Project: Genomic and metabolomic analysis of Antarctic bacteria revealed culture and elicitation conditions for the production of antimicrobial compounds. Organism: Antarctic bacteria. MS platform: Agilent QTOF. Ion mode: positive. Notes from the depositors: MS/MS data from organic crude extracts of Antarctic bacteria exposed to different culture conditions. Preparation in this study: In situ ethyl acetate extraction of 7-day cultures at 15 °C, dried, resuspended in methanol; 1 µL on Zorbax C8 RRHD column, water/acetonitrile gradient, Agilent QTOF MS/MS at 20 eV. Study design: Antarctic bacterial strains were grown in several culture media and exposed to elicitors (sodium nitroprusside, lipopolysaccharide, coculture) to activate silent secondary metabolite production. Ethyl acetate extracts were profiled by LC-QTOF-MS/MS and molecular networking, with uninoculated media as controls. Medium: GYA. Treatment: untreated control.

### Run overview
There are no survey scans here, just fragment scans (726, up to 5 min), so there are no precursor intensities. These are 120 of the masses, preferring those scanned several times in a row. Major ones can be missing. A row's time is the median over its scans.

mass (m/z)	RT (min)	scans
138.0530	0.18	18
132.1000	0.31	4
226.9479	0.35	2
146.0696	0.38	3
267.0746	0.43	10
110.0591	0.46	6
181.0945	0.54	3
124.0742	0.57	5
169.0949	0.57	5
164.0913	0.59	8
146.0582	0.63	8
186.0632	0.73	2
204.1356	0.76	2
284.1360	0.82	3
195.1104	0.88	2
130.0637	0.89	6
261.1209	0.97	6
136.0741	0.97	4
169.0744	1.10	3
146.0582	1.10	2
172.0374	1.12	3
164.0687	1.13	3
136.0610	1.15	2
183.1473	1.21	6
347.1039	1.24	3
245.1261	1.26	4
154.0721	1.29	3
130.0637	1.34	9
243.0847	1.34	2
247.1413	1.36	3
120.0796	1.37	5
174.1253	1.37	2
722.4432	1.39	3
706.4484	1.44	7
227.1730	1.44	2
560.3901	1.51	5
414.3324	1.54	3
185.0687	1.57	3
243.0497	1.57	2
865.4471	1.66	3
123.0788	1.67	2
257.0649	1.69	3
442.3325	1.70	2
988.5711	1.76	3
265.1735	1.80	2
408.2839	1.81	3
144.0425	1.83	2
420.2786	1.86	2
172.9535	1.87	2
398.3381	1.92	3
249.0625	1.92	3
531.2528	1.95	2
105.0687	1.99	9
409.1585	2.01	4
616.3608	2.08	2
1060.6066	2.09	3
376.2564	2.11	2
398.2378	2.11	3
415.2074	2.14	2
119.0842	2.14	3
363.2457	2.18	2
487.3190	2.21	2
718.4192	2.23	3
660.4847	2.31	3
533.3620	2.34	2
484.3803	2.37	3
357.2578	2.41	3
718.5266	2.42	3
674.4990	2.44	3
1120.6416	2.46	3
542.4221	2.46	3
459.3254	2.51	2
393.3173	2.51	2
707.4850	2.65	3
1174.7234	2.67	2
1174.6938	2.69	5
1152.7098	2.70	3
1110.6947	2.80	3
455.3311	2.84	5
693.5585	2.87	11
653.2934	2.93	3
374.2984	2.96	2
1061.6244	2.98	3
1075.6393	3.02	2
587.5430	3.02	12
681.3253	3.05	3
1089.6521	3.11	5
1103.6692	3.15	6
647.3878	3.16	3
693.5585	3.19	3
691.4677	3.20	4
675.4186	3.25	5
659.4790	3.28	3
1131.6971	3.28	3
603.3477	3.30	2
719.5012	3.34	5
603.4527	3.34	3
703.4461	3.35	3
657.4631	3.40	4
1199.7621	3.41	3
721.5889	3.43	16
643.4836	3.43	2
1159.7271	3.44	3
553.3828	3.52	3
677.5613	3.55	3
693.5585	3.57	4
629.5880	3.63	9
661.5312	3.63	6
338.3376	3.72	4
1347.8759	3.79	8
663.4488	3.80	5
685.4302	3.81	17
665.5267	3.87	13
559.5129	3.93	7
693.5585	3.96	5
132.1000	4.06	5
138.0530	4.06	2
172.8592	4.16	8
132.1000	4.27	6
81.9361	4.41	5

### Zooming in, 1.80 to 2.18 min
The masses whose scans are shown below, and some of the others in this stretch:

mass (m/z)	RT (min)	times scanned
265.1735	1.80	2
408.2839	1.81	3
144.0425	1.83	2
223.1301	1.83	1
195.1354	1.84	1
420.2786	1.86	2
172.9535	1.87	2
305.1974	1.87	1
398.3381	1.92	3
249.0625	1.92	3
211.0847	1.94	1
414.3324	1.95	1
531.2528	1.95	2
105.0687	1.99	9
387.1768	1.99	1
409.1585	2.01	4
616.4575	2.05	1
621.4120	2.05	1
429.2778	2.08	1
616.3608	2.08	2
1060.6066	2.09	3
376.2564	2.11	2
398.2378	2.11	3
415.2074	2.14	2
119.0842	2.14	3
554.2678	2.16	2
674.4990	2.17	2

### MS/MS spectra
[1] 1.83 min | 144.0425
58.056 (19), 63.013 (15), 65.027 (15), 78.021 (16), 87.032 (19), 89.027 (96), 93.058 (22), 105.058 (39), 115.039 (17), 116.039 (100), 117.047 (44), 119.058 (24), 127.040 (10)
Tentative composition C9H6NO+. This scan alone may not settle the call.

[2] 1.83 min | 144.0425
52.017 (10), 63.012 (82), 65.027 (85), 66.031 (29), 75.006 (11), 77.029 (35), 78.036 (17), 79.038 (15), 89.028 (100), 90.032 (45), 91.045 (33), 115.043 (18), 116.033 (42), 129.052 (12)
Tentative composition C9H6NO+. This scan alone may not settle the call. Some main peaks are unassigned, so the spectrum may be mixed.

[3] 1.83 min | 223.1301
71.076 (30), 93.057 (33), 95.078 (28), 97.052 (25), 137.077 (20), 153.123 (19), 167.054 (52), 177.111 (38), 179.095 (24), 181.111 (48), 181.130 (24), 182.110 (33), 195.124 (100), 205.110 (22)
Tentative composition C11H20NaO3+. This ion alone may not settle the call. Some main peaks are unassigned, so the spectrum may be mixed.

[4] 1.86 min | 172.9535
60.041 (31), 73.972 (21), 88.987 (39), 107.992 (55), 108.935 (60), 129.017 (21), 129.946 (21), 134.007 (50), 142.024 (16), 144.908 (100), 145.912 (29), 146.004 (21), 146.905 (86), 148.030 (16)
Likely inorganic or metal-containing ion. This scan alone may not settle the call. Estimated probability 0.77.

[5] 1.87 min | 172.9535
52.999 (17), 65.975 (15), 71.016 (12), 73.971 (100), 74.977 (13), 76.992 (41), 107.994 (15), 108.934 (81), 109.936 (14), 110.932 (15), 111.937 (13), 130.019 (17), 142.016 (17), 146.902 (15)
Likely inorganic or metal-containing ion. This scan alone may not settle the call. Estimated probability 0.77.

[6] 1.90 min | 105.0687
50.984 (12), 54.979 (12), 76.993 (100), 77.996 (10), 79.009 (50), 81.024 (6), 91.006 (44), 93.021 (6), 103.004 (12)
Composition C8H9+; not identified further. This scan alone may not settle the call. Some main peaks are unassigned, so the spectrum may be mixed.

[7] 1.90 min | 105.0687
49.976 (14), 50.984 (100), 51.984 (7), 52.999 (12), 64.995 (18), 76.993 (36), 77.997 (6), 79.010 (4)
Composition C8H9+; not identified further. This scan alone may not settle the call. Some main peaks are unassigned, so the spectrum may be mixed.

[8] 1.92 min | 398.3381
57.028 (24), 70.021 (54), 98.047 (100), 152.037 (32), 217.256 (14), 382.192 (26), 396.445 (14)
Composition C27H44NO+; not identified further. This scan alone may not settle the call.

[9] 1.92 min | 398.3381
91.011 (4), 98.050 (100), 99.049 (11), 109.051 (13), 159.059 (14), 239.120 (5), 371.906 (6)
Tentative composition C27H44NO+. This scan alone may not settle the call.

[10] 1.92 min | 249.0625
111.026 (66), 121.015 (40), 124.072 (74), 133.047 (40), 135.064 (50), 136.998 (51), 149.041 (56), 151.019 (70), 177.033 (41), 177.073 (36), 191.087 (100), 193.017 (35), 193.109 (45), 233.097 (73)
Tentative composition C15H9N2O2+. This scan alone may not settle the call.

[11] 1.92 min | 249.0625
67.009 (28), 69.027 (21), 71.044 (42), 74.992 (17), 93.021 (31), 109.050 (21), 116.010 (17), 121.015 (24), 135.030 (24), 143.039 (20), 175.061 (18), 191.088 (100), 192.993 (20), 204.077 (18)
Tentative composition C15H9N2O2+. This scan alone may not settle the call. Some main peaks are unassigned, so the spectrum may be mixed.

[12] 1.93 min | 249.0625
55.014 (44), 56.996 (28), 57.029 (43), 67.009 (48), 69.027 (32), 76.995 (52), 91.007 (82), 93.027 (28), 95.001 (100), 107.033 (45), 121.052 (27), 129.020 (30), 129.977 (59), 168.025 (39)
Tentative composition C15H9N2O2+. This scan alone may not settle the call. Some main peaks are unassigned, so the spectrum may be mixed.

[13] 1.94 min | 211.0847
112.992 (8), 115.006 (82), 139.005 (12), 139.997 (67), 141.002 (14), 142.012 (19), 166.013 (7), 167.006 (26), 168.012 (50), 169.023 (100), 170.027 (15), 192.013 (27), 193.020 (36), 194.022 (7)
Composition C13H11N2O+; not identified further. This scan alone may not settle the call. Some main peaks are unassigned, so the spectrum may be mixed.

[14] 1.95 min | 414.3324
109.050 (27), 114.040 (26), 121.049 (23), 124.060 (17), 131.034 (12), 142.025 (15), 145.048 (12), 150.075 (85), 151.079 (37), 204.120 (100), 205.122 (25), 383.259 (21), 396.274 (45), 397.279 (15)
Tentative composition C27H44NO2+. This scan alone may not settle the call. Some main peaks are unassigned, so the spectrum may be mixed.

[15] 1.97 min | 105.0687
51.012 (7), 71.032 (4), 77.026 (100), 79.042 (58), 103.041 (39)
Tentative composition C8H9+. This scan alone may not settle the call.

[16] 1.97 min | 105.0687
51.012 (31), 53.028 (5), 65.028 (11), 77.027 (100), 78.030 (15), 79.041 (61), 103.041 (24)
Tentative composition C8H9+. This scan alone may not settle the call. Some main peaks are unassigned, so the spectrum may be mixed.

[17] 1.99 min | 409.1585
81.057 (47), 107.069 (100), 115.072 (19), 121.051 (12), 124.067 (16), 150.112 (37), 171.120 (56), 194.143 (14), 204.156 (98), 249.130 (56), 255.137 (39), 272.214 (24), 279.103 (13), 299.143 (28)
Tentative composition C22H26NaO6+. This scan alone may not settle the call. Some main peaks are unassigned, so the spectrum may be mixed.

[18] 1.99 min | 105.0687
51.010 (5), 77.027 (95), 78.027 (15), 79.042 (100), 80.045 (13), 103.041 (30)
Tentative composition C8H9+. This scan alone may not settle the call.

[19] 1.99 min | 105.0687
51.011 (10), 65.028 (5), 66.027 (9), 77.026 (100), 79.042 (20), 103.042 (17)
Tentative composition C8H9+. This scan alone may not settle the call. Some main peaks are unassigned, so the spectrum may be mixed.

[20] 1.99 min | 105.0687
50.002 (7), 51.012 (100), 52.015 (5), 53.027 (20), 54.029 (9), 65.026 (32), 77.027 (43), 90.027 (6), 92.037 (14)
Tentative composition C8H9+. Some main peaks are unassigned, so the spectrum may be mixed.

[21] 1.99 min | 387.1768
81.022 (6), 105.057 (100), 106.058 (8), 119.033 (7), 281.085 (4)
Tentative composition C22H27O6+. This scan alone may not settle the call. Some main peaks are unassigned, so the spectrum may be mixed.

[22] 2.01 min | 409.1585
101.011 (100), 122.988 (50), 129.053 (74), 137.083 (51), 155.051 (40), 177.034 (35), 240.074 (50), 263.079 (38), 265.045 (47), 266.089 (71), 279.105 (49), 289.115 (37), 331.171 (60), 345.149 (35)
Tentative composition C22H26NaO6+. This scan alone may not settle the call.

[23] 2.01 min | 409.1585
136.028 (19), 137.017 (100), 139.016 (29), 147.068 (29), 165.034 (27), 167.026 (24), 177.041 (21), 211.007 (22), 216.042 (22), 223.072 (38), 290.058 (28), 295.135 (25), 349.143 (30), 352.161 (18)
Tentative composition C22H26NaO6+. This scan alone may not settle the call.

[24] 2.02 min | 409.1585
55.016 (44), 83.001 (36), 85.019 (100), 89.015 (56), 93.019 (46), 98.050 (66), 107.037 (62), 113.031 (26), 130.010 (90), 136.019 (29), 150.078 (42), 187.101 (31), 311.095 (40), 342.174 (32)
Tentative composition C22H26NaO6+. This scan alone may not settle the call. Some main peaks are unassigned, so the spectrum may be mixed.

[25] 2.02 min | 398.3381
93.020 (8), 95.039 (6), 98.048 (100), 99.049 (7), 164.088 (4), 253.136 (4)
Composition C27H44NO+; not identified further. This scan alone may not settle the call.

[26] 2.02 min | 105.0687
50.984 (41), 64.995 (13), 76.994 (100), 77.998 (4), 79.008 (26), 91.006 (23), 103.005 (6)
Tentative composition C8H9+. This scan alone may not settle the call. Some main peaks are unassigned, so the spectrum may be mixed.

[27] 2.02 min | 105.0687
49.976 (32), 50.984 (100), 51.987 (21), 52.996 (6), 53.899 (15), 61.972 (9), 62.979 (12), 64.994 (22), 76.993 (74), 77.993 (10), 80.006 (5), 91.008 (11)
Tentative composition C8H9+. This scan alone may not settle the call. Some main peaks are unassigned, so the spectrum may be mixed.

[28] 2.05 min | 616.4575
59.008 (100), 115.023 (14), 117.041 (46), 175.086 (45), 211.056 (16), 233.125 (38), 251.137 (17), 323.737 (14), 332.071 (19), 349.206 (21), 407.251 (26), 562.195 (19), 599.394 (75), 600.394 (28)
Composition C30H66NO11+; not identified further. This scan alone may not settle the call.

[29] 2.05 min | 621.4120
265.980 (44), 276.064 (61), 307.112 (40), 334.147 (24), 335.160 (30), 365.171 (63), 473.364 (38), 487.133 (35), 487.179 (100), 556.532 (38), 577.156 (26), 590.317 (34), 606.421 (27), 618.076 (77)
Tentative composition C30H62NaO11+. This ion alone may not settle the call.

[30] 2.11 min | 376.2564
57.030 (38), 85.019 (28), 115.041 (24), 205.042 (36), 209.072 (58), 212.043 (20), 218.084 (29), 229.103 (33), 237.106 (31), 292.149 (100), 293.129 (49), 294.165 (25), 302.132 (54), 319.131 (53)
Composition C21H34N3O3+; not identified further. This scan alone may not settle the call.

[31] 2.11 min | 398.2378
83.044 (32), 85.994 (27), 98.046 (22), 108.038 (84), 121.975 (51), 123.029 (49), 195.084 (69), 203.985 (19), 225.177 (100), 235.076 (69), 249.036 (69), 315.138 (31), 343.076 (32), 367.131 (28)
Composition C21H33N3NaO3+; not identified further. This ion alone may not settle the call.

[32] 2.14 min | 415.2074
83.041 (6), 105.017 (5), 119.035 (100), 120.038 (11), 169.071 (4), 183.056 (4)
Tentative composition C24H31O6+. This scan alone may not settle the call. Estimated probability 0.75.
Peak assignments:
- 169.071: C5H13O6+
- 119.035: C4H7O4+
- 105.017: C3H5O4+

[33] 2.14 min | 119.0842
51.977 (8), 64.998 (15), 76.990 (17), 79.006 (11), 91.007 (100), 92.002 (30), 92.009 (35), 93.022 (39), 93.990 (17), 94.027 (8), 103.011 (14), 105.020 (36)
Composition C9H11+; not identified further. This scan alone may not settle the call. Some main peaks are unassigned, so the spectrum may be mixed.

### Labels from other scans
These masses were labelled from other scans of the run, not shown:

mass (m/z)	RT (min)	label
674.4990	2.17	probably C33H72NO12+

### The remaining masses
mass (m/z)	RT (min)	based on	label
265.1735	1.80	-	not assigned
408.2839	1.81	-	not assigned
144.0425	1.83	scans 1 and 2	tentatively C9H6NO+
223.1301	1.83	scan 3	tentatively C11H20NaO3+ (the spectrum may be mixed)
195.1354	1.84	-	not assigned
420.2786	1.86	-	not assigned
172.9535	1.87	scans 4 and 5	probably an inorganic or metal-containing ion
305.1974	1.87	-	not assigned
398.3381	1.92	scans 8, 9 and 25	probably C27H44NO+
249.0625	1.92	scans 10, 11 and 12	tentatively C15H9N2O2+
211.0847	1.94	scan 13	probably C13H11N2O+ (the spectrum may be mixed)
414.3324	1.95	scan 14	tentatively C27H44NO2+ (the spectrum may be mixed)
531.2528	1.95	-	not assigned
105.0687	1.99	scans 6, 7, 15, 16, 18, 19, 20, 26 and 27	probably C8H9+ (the spectrum may be mixed)
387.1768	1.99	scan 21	tentatively C22H27O6+ (the spectrum may be mixed)
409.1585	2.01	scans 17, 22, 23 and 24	tentatively C22H26NaO6+ (the spectrum may be mixed)
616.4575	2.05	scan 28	probably C30H66NO11+
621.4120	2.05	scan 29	tentatively C30H62NaO11+
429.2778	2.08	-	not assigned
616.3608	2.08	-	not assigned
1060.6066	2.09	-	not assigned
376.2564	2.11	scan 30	probably C21H34N3O3+
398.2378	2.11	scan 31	probably C21H33N3NaO3+
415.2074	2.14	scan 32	tentatively C24H31O6+
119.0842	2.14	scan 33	probably C9H11+ (the spectrum may be mixed)
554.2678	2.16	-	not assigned